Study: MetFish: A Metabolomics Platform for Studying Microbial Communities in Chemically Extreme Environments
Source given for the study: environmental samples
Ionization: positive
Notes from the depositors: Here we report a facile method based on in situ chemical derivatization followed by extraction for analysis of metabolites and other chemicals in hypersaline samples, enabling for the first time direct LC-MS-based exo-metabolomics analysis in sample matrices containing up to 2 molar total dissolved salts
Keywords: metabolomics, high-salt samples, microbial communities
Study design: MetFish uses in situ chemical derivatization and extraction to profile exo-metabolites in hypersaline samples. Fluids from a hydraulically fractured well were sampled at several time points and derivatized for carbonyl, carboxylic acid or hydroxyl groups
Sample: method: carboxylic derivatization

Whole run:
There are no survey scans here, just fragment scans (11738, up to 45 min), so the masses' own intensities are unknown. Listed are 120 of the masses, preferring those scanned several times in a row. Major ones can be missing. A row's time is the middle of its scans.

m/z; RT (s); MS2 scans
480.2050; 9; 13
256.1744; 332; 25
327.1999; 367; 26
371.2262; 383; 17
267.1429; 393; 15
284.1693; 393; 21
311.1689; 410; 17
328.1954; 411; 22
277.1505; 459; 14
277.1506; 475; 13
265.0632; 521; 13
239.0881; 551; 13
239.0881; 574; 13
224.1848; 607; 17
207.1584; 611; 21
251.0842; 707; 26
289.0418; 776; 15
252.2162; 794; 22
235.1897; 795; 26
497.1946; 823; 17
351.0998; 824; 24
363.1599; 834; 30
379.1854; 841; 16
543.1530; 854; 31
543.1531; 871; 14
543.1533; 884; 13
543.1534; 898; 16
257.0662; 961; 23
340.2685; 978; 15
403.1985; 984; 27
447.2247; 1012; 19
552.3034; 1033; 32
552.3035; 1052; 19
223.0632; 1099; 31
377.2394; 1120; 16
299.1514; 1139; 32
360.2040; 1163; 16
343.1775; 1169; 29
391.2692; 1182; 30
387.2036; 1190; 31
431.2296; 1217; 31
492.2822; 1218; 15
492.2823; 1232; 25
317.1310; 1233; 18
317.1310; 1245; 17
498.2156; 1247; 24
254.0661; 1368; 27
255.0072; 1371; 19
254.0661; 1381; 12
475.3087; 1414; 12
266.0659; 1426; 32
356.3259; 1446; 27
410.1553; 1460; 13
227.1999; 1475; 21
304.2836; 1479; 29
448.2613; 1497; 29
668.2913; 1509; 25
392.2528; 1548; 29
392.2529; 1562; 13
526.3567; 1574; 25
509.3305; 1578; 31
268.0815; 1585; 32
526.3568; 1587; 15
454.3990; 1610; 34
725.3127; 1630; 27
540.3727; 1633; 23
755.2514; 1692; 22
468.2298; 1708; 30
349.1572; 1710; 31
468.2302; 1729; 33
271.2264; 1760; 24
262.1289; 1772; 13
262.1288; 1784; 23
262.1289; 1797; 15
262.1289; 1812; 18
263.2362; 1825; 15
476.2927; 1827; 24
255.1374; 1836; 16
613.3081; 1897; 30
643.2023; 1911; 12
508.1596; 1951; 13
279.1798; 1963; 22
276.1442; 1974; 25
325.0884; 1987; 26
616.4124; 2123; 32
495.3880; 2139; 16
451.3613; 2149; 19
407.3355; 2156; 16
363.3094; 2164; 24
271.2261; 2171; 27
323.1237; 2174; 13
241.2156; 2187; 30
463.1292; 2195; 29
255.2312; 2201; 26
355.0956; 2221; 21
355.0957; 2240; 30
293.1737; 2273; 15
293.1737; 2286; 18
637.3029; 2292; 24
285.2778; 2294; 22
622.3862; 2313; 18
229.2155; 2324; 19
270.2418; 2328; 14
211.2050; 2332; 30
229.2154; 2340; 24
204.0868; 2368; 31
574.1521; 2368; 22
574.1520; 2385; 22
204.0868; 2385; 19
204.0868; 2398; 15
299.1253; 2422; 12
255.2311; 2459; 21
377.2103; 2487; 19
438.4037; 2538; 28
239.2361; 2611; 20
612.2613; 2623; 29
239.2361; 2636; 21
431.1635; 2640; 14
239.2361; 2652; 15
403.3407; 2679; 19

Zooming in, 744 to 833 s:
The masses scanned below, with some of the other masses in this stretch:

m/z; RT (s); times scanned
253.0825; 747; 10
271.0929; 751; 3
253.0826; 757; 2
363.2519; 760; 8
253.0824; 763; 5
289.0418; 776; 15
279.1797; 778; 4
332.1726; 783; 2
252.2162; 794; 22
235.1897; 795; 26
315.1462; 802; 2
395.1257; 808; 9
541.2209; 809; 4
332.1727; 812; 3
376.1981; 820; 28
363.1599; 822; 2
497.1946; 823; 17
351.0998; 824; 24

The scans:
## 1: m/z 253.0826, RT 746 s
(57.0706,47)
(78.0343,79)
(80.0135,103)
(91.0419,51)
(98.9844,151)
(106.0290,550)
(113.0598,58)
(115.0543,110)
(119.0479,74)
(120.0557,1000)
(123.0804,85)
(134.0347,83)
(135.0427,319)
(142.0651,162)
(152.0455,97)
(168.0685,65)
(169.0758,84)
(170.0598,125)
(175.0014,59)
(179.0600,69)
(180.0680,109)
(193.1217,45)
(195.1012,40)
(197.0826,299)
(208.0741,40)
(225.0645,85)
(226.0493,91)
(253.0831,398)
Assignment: C12H9N6O+; most likely C12H8N6O as [M+H]+. No structure assigned.
Possible structures for C12H8N6O [M+H]+ (probability):
  1-(benzotriazol-1-yloxy)benzotriazole, c1ccc2c(c1)nnn2On1nnc2ccccc21, p=0.18
  5-(2H-benzotriazol-5-yloxy)-2H-benzotriazole, c1cc2n[nH]nc2cc1Oc1ccc2n[nH]nc2c1, p=0.05
  none of these, p=0.77
Peaks:
  78.0343 C5H4N+ loss of C7H5N5O
  80.0135 C4H2NO+ loss of C8H7N5
  106.0290 C6H4NO+ loss of C6H5N5
  120.0557 C6H6N3+ loss of C6H3N3O
  134.0347 C6H4N3O+ loss of C6H5N3
  197.0826 C11H9N4+ loss of CN2O
  253.0831 C12H9N6O+ (precursor)

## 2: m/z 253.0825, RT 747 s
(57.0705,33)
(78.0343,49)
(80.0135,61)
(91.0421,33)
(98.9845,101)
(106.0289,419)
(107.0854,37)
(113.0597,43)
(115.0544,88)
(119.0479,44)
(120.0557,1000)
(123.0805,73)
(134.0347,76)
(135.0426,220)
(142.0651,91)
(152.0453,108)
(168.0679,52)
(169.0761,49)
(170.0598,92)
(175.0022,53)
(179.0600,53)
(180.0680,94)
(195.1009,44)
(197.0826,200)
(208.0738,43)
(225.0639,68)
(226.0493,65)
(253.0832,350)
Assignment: C12H9N6O+; most likely C12H8N6O as [M+H]+. No structure assigned. Likely class: Benzotriazoles.
Possible structures for C12H8N6O [M+H]+ (probability):
  1-(benzotriazol-1-yloxy)benzotriazole, c1ccc2c(c1)nnn2On1nnc2ccccc21, p=0.18
  5-(2H-benzotriazol-5-yloxy)-2H-benzotriazole, c1cc2n[nH]nc2cc1Oc1ccc2n[nH]nc2c1, p=0.05
  none of these, p=0.77
Peaks:
  78.0343 C5H4N+ loss of C7H5N5O
  80.0135 C4H2NO+ loss of C8H7N5
  106.0289 C6H4NO+ loss of C6H5N5
  120.0557 C6H6N3+ loss of C6H3N3O
  134.0347 C6H4N3O+ loss of C6H5N3
  197.0826 C11H9N4+ loss of CN2O
  253.0832 C12H9N6O+ (precursor)

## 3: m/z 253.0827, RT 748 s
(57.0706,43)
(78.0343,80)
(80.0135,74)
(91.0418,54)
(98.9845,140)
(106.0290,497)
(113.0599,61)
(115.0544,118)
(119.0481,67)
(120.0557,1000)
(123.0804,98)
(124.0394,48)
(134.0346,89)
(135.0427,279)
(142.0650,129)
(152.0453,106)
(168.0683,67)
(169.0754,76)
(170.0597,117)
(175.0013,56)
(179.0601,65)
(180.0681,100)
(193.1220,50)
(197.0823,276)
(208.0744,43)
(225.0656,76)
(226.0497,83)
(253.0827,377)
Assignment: C12H9N6O+; most likely C12H8N6O as [M+H]+. No structure assigned.
Possible structures for C12H8N6O [M+H]+ (probability):
  1-(benzotriazol-1-yloxy)benzotriazole, c1ccc2c(c1)nnn2On1nnc2ccccc21, p=0.18
  5-(2H-benzotriazol-5-yloxy)-2H-benzotriazole, c1cc2n[nH]nc2cc1Oc1ccc2n[nH]nc2c1, p=0.05
  none of these, p=0.77
Peaks:
  78.0343 C5H4N+ loss of C7H5N5O
  80.0135 C4H2NO+ loss of C8H7N5
  106.0290 C6H4NO+ loss of C6H5N5
  120.0557 C6H6N3+ loss of C6H3N3O
  134.0346 C6H4N3O+ loss of C6H5N3
  197.0823 C11H9N4+ loss of CN2O
  253.0827 C12H9N6O+ (precursor)

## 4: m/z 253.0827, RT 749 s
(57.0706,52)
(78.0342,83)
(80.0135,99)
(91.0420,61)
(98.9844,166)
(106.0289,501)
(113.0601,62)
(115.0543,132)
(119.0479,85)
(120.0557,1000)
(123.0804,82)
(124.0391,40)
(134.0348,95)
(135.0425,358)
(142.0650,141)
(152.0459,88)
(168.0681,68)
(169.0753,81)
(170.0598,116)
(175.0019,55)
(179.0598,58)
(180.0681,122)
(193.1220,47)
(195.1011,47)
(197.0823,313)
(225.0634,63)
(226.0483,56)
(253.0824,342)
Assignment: C12H9N6O+; most likely C12H8N6O as [M+H]+. No structure assigned.
Possible structures for C12H8N6O [M+H]+ (probability):
  1-(benzotriazol-1-yloxy)benzotriazole, c1ccc2c(c1)nnn2On1nnc2ccccc21, p=0.18
  5-(2H-benzotriazol-5-yloxy)-2H-benzotriazole, c1cc2n[nH]nc2cc1Oc1ccc2n[nH]nc2c1, p=0.05
  none of these, p=0.77
Peaks:
  78.0342 C5H4N+ loss of C7H5N5O
  80.0135 C4H2NO+ loss of C8H7N5
  106.0289 C6H4NO+ loss of C6H5N5
  120.0557 C6H6N3+ loss of C6H3N3O
  134.0348 C6H4N3O+ loss of C6H5N3
  197.0823 C11H9N4+ loss of CN2O
  253.0824 C12H9N6O+ (precursor)

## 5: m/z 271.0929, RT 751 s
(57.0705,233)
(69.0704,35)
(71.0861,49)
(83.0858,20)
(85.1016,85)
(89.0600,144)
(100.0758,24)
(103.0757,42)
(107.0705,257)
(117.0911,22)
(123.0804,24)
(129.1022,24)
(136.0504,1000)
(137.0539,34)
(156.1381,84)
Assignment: The ion is C12H11N6O2+. Another ion of the same compound would help confirm this.
Peaks:
  136.0504 C6H6N3O+ loss of C6H5N3O

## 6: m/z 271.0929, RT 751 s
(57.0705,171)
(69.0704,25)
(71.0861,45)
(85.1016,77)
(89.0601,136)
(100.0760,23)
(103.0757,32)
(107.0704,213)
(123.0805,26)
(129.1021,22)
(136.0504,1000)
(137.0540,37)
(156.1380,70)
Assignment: The ion is C12H11N6O2+. Another ion of the same compound would help confirm this.
Peaks:
  136.0504 C6H6N3O+ loss of C6H5N3O

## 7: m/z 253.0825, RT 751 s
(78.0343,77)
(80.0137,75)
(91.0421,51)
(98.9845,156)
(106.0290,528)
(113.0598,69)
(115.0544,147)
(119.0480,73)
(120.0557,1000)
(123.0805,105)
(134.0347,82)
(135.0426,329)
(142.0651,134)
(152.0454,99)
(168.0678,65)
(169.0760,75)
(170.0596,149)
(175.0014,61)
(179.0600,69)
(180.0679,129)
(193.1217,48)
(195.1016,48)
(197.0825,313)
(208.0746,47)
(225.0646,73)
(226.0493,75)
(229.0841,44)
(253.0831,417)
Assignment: C12H9N6O+; most likely C12H8N6O as [M+H]+. No structure assigned.
Possible structures for C12H8N6O [M+H]+ (probability):
  1-(benzotriazol-1-yloxy)benzotriazole, c1ccc2c(c1)nnn2On1nnc2ccccc21, p=0.18
  5-(2H-benzotriazol-5-yloxy)-2H-benzotriazole, c1cc2n[nH]nc2cc1Oc1ccc2n[nH]nc2c1, p=0.05
  none of these, p=0.77
Peaks:
  78.0343 C5H4N+ loss of C7H5N5O
  80.0137 C4H2NO+ loss of C8H7N5
  106.0290 C6H4NO+ loss of C6H5N5
  120.0557 C6H6N3+ loss of C6H3N3O
  134.0347 C6H4N3O+ loss of C6H5N3
  197.0825 C11H9N4+ loss of CN2O
  253.0831 C12H9N6O+ (precursor)

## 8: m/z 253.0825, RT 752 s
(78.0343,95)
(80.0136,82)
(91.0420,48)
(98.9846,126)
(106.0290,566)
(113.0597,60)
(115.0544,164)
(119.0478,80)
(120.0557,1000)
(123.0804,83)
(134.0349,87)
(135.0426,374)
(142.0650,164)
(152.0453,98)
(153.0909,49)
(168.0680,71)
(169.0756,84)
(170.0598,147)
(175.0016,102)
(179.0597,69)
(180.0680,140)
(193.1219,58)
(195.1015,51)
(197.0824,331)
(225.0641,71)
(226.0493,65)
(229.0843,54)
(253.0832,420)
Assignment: C12H9N6O+; most likely C12H8N6O as [M+H]+. No structure assigned. Likely class: Benzotriazoles.
Possible structures for C12H8N6O [M+H]+ (probability):
  1-(benzotriazol-1-yloxy)benzotriazole, c1ccc2c(c1)nnn2On1nnc2ccccc21, p=0.18
  5-(2H-benzotriazol-5-yloxy)-2H-benzotriazole, c1cc2n[nH]nc2cc1Oc1ccc2n[nH]nc2c1, p=0.05
  none of these, p=0.77
Peaks:
  78.0343 C5H4N+ loss of C7H5N5O
  80.0136 C4H2NO+ loss of C8H7N5
  106.0290 C6H4NO+ loss of C6H5N5
  120.0557 C6H6N3+ loss of C6H3N3O
  134.0349 C6H4N3O+ loss of C6H5N3
  197.0824 C11H9N4+ loss of CN2O
  253.0832 C12H9N6O+ (precursor)

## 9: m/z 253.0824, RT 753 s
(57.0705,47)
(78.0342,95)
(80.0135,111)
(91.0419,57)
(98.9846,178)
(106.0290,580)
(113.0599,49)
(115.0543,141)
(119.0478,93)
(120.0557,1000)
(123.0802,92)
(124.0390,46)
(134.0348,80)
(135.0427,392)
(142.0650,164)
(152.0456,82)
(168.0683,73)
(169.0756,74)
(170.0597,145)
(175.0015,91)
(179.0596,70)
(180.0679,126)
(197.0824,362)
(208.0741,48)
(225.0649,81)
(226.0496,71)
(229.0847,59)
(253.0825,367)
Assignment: C12H9N6O+; most likely C12H8N6O as [M+H]+. No structure assigned.
Possible structures for C12H8N6O [M+H]+ (probability):
  1-(benzotriazol-1-yloxy)benzotriazole, c1ccc2c(c1)nnn2On1nnc2ccccc21, p=0.18
  5-(2H-benzotriazol-5-yloxy)-2H-benzotriazole, c1cc2n[nH]nc2cc1Oc1ccc2n[nH]nc2c1, p=0.05
  none of these, p=0.77
Peaks:
  78.0342 C5H4N+ loss of C7H5N5O
  80.0135 C4H2NO+ loss of C8H7N5
  106.0290 C6H4NO+ loss of C6H5N5
  120.0557 C6H6N3+ loss of C6H3N3O
  134.0348 C6H4N3O+ loss of C6H5N3
  135.0427 C6H5N3O+•
  197.0824 C11H9N4+ loss of CN2O
  253.0825 C12H9N6O+ (precursor)

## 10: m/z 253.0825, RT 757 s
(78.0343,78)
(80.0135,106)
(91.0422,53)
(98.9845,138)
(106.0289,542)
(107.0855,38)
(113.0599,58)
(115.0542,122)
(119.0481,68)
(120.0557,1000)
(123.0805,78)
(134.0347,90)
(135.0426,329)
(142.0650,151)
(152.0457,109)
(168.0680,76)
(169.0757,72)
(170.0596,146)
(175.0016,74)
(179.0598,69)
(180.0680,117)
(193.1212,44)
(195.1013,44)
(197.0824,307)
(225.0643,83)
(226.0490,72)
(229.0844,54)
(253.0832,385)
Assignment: C12H9N6O+; most likely C12H8N6O as [M+H]+. No structure assigned.
Possible structures for C12H8N6O [M+H]+ (probability):
  1-(benzotriazol-1-yloxy)benzotriazole, c1ccc2c(c1)nnn2On1nnc2ccccc21, p=0.18
  5-(2H-benzotriazol-5-yloxy)-2H-benzotriazole, c1cc2n[nH]nc2cc1Oc1ccc2n[nH]nc2c1, p=0.05
  none of these, p=0.77
Peaks:
  78.0343 C5H4N+ loss of C7H5N5O
  80.0135 C4H2NO+ loss of C8H7N5
  106.0289 C6H4NO+ loss of C6H5N5
  120.0557 C6H6N3+ loss of C6H3N3O
  134.0347 C6H4N3O+ loss of C6H5N3
  197.0824 C11H9N4+ loss of CN2O
  253.0832 C12H9N6O+ (precursor)

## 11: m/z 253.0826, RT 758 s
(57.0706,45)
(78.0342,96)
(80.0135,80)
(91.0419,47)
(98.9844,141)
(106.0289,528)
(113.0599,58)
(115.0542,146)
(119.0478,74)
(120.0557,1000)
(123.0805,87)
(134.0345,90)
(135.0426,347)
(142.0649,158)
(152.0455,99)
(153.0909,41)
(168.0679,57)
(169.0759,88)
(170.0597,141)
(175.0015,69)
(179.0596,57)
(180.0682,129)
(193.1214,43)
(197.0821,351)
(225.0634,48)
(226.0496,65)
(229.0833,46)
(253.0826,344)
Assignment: C12H9N6O+; most likely C12H8N6O as [M+H]+. No structure assigned.
Possible structures for C12H8N6O [M+H]+ (probability):
  1-(benzotriazol-1-yloxy)benzotriazole, c1ccc2c(c1)nnn2On1nnc2ccccc21, p=0.18
  5-(2H-benzotriazol-5-yloxy)-2H-benzotriazole, c1cc2n[nH]nc2cc1Oc1ccc2n[nH]nc2c1, p=0.05
  none of these, p=0.77
Peaks:
  78.0342 C5H4N+ loss of C7H5N5O
  80.0135 C4H2NO+ loss of C8H7N5
  106.0289 C6H4NO+ loss of C6H5N5
  120.0557 C6H6N3+ loss of C6H3N3O
  134.0345 C6H4N3O+ loss of C6H5N3
  197.0821 C11H9N4+ loss of CN2O
  253.0826 C12H9N6O+ (precursor)

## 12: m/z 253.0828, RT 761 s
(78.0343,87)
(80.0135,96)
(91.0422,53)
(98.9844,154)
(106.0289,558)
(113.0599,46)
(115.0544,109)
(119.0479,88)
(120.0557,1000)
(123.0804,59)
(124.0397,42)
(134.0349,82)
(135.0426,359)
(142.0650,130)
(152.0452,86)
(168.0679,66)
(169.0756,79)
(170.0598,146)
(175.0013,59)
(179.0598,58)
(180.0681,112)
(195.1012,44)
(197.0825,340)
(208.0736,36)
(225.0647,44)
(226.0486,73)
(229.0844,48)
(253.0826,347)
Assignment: C12H9N6O+; most likely C12H8N6O as [M+H]+. No structure assigned. Likely class: Benzotriazoles.
Possible structures for C12H8N6O [M+H]+ (probability):
  1-(benzotriazol-1-yloxy)benzotriazole, c1ccc2c(c1)nnn2On1nnc2ccccc21, p=0.18
  5-(2H-benzotriazol-5-yloxy)-2H-benzotriazole, c1cc2n[nH]nc2cc1Oc1ccc2n[nH]nc2c1, p=0.05
  none of these, p=0.77
Peaks:
  78.0343 C5H4N+ loss of C7H5N5O
  80.0135 C4H2NO+ loss of C8H7N5
  106.0289 C6H4NO+ loss of C6H5N5
  120.0557 C6H6N3+ loss of C6H3N3O
  134.0349 C6H4N3O+ loss of C6H5N3
  197.0825 C11H9N4+ loss of CN2O
  253.0826 C12H9N6O+ (precursor)

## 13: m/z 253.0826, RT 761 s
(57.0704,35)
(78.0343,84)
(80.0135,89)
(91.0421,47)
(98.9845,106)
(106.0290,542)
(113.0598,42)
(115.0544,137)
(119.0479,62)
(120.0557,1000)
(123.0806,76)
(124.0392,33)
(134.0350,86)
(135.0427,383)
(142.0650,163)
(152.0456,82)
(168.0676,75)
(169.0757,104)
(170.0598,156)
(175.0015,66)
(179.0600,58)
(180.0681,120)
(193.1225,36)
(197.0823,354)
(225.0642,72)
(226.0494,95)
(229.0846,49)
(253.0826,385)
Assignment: C12H9N6O+; most likely C12H8N6O as [M+H]+. No structure assigned.
Possible structures for C12H8N6O [M+H]+ (probability):
  1-(benzotriazol-1-yloxy)benzotriazole, c1ccc2c(c1)nnn2On1nnc2ccccc21, p=0.18
  5-(2H-benzotriazol-5-yloxy)-2H-benzotriazole, c1cc2n[nH]nc2cc1Oc1ccc2n[nH]nc2c1, p=0.05
  none of these, p=0.77
Peaks:
  78.0343 C5H4N+ loss of C7H5N5O
  80.0135 C4H2NO+ loss of C8H7N5
  106.0290 C6H4NO+ loss of C6H5N5
  120.0557 C6H6N3+ loss of C6H3N3O
  134.0350 C6H4N3O+ loss of C6H5N3
  135.0427 C6H5N3O+•
  197.0823 C11H9N4+ loss of CN2O
  253.0826 C12H9N6O+ (precursor)

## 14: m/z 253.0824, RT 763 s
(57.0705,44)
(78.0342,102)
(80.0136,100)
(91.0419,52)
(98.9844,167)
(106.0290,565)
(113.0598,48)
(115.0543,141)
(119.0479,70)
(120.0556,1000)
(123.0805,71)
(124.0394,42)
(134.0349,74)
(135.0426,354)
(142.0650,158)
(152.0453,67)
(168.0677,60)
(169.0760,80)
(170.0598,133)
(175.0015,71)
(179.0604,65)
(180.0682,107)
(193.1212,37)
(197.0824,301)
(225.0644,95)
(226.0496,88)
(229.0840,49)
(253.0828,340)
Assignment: C12H9N6O+; most likely C12H8N6O as [M+H]+. No structure assigned. Likely class: Benzotriazoles.
Possible structures for C12H8N6O [M+H]+ (probability):
  1-(benzotriazol-1-yloxy)benzotriazole, c1ccc2c(c1)nnn2On1nnc2ccccc21, p=0.18
  5-(2H-benzotriazol-5-yloxy)-2H-benzotriazole, c1cc2n[nH]nc2cc1Oc1ccc2n[nH]nc2c1, p=0.05
  none of these, p=0.77
Peaks:
  78.0342 C5H4N+ loss of C7H5N5O
  80.0136 C4H2NO+ loss of C8H7N5
  106.0290 C6H4NO+ loss of C6H5N5
  120.0556 C6H6N3+ loss of C6H3N3O
  134.0349 C6H4N3O+ loss of C6H5N3
  197.0824 C11H9N4+ loss of CN2O
  253.0828 C12H9N6O+ (precursor)

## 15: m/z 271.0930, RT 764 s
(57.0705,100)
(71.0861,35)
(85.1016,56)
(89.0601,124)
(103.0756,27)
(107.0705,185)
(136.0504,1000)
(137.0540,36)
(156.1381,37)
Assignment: The ion is C12H11N6O2+. Another ion of the same compound would help confirm this.
Peaks:
  136.0504 C6H6N3O+ loss of C6H5N3O

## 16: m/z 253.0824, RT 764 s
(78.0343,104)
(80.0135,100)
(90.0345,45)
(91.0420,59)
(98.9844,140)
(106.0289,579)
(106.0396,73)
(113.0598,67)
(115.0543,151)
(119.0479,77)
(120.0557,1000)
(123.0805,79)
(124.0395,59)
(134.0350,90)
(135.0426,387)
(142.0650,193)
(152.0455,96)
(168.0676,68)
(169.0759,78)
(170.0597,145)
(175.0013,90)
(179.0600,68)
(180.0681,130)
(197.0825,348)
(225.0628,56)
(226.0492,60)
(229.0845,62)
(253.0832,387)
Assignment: C12H9N6O+; most likely C12H8N6O as [M+H]+. No structure assigned.
Possible structures for C12H8N6O [M+H]+ (probability):
  1-(benzotriazol-1-yloxy)benzotriazole, c1ccc2c(c1)nnn2On1nnc2ccccc21, p=0.18
  5-(2H-benzotriazol-5-yloxy)-2H-benzotriazole, c1cc2n[nH]nc2cc1Oc1ccc2n[nH]nc2c1, p=0.05
  none of these, p=0.77
Peaks:
  78.0343 C5H4N+ loss of C7H5N5O
  80.0135 C4H2NO+ loss of C8H7N5
  90.0345 C6H4N+ loss of C6H5N5O
  106.0289 C6H4NO+ loss of C6H5N5
  106.0396 C5H4N3+ loss of C7H5N3O
  120.0557 C6H6N3+ loss of C6H3N3O
  134.0350 C6H4N3O+ loss of C6H5N3
  197.0825 C11H9N4+ loss of CN2O
  253.0832 C12H9N6O+ (precursor)

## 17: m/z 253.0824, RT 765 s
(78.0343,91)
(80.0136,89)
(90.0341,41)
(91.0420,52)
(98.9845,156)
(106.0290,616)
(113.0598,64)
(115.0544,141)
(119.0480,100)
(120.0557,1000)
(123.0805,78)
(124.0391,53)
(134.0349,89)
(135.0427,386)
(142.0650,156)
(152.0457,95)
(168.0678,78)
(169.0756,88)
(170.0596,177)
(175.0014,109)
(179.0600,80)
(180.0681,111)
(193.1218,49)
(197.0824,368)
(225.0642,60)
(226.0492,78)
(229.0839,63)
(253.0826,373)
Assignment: C12H9N6O+; most likely C12H8N6O as [M+H]+. No structure assigned.
Possible structures for C12H8N6O [M+H]+ (probability):
  1-(benzotriazol-1-yloxy)benzotriazole, c1ccc2c(c1)nnn2On1nnc2ccccc21, p=0.18
  5-(2H-benzotriazol-5-yloxy)-2H-benzotriazole, c1cc2n[nH]nc2cc1Oc1ccc2n[nH]nc2c1, p=0.05
  none of these, p=0.77
Peaks:
  78.0343 C5H4N+ loss of C7H5N5O
  80.0136 C4H2NO+ loss of C8H7N5
  90.0341 C6H4N+ loss of C6H5N5O
  106.0290 C6H4NO+ loss of C6H5N5
  119.0480 C6H5N3+•
  120.0557 C6H6N3+ loss of C6H3N3O
  134.0349 C6H4N3O+ loss of C6H5N3
  197.0824 C11H9N4+ loss of CN2O
  253.0826 C12H9N6O+ (precursor)

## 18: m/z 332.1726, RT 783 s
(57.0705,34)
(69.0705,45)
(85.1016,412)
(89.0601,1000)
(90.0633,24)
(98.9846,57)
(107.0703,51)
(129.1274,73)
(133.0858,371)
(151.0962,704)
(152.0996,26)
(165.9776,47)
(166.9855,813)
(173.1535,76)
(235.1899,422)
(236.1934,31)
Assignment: C12H30NO7S+; most likely C12H26O7S as [M+NH4]+. No structure assigned.
Possible structures for C12H26O7S [M+NH4]+ (probability):
  2-[2-(2-hexoxyethoxy)ethoxy]ethyl hydrogen sulfate, CCCCCCOCCOCCOCCOS(=O)(=O)O, p=0.51
  none of these, p=0.49
Peaks:
  69.0705 C5H9+
  85.1016 C6H13+
  89.0601 C4H9O2+
  107.0703 C4H11O3+
  129.1274 C8H17O+
  133.0858 C6H13O3+
  151.0962 C6H15O4+ loss of C6H15NO3S
  173.1535 C10H21O2+

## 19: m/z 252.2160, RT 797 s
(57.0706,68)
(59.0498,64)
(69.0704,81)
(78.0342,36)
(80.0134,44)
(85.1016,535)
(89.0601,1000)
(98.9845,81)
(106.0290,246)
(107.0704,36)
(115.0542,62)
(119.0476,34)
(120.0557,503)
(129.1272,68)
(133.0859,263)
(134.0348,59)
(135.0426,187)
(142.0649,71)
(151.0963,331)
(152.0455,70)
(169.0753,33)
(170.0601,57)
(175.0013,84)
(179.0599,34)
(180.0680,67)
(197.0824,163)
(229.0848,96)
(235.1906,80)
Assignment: C12H30NO4+; most likely C12H26O4 as [M+NH4]+. No structure assigned. Likely class: Organooxygen compounds.
Possible structures for C12H26O4 [M+NH4]+ (probability):
  2-[2-(2-hexoxyethoxy)ethoxy]ethanol, CCCCCCOCCOCCOCCO, p=0.13
  2-[2-[2-(4-methylpentoxy)ethoxy]ethoxy]ethanol, CC(C)CCCOCCOCCOCCO, p=0.11
  CCC(C)CCOCCOCCOCCO (in silico), p=0.03
  none of these, p=0.73
Peaks:
  57.0706 C4H9+
  59.0498 C3H7O+
  69.0704 C5H9+
  85.1016 C6H13+
  89.0601 C4H9O2+
  129.1272 C8H17O+
  133.0859 C6H13O3+
  151.0963 C6H15O4+ loss of C6H15N
  235.1906 C12H27O4+ loss of NH3

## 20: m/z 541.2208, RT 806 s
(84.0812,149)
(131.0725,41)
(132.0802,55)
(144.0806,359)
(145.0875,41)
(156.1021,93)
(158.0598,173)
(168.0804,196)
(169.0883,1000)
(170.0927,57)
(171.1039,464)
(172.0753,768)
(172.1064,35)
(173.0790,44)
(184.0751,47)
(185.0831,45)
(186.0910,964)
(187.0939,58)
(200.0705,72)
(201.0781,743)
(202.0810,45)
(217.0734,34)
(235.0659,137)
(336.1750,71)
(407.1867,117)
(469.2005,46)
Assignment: Fragments with one fitting formula: 156.1021 C8H14NO2+, 144.0806 C10H10N+, 84.0812 C5H10N+.

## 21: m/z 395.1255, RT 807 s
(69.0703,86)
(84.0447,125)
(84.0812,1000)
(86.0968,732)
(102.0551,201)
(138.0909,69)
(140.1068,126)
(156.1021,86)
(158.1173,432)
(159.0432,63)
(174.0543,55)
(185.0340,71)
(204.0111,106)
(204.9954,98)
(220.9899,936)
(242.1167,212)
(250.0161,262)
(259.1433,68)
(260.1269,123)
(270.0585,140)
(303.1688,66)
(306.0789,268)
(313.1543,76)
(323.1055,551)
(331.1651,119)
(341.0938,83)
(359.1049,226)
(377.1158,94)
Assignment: C18H23N2O6S+; most likely C18H22N2O6S as [M+H]+. No structure assigned.
Peaks:
  69.0703 C5H9+
  84.0447 C4H6NO+
  84.0812 C5H10N+
  86.0968 C5H12N+
  102.0551 C4H8NO2+
  138.0909 C8H12NO+
  140.1068 C8H14NO+
  156.1021 C8H14NO2+
  158.1173 C8H16NO2+
  204.0111 C10H6NO2S+ loss of C8H17NO4
  270.0585 C15H12NO2S+
  331.1651 C18H23N2O4+ loss of O2S

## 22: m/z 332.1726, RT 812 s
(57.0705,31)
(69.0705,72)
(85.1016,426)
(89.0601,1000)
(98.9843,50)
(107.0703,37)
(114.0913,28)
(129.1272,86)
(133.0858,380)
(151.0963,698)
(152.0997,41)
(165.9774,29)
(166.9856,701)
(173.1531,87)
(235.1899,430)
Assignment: C12H30NO7S+; most likely C12H26O7S as [M+NH4]+. No structure assigned.
Possible structures for C12H26O7S [M+NH4]+ (probability):
  2-[2-(2-hexoxyethoxy)ethoxy]ethyl hydrogen sulfate, CCCCCCOCCOCCOCCOS(=O)(=O)O, p=0.51
  none of these, p=0.49
Peaks:
  69.0705 C5H9+
  85.1016 C6H13+
  89.0601 C4H9O2+
  129.1272 C8H17O+
  133.0858 C6H13O3+
  151.0963 C6H15O4+ loss of C6H15NO3S
  173.1531 C10H21O2+

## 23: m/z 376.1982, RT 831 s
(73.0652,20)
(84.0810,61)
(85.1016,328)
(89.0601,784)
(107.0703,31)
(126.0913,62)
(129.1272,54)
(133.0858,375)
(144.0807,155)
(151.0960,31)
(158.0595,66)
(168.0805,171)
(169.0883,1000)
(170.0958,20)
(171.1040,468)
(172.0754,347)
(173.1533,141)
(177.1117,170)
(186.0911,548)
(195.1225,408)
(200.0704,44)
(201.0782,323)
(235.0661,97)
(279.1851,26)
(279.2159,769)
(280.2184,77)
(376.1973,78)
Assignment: The ion is C14H34NO8S+. Likely class: Organic sulfuric acids and derivatives.
Peaks:
  85.1016 C6H13+
  89.0601 C4H9O2+
  129.1272 C8H17O+
  133.0858 C6H13O3+
  158.0595 C10H8NO+
  168.0805 C12H10N+
  169.0883 C12H11N+•
  171.1040 C12H13N+•
  172.0754 C11H10NO+
  173.1533 C10H21O2+
  177.1117 C8H17O4+
  186.0911 C12H12NO+
  195.1225 C8H19O5+ loss of C6H15NO3S
  376.1973 C14H34NO8S+ (precursor)

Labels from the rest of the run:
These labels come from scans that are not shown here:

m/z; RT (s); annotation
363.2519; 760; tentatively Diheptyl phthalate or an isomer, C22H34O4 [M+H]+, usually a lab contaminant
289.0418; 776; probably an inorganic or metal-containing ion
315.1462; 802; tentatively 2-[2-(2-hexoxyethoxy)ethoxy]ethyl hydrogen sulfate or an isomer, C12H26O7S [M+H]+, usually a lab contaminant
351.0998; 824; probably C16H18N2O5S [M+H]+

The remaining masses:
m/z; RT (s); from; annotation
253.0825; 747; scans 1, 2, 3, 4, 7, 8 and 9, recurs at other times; probably C12H8N6O [M+H]+ (perhaps background, or a peak's tail)
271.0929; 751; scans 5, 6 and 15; probably C12H11N6O2+
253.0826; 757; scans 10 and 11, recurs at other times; probably C12H8N6O [M+H]+ (perhaps background, or a peak's tail)
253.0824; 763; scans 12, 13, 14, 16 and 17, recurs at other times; probably C12H8N6O [M+H]+ (perhaps background, or a peak's tail)
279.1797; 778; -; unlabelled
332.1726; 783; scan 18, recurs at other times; probably C12H26O7S [M+NH4]+ (perhaps background, or a peak's tail)
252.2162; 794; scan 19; probably C12H26O4 [M+NH4]+
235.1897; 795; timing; probably [M+H]+ of the molecule that gives 252.2162 (C12H26O4)
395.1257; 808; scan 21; probably C18H22N2O6S [M+H]+
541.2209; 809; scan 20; unlabelled
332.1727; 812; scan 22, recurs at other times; probably C12H26O7S [M+NH4]+ (perhaps background, or a peak's tail)
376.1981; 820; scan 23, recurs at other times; C14H34NO8S+ (perhaps background, or a peak's tail)
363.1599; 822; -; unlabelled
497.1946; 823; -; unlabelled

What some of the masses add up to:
- At 794 s, 2 masses probably come from one molecule, C12H26O4: 252.2162 [M+NH4]+ and 235.1897 [M+H]+.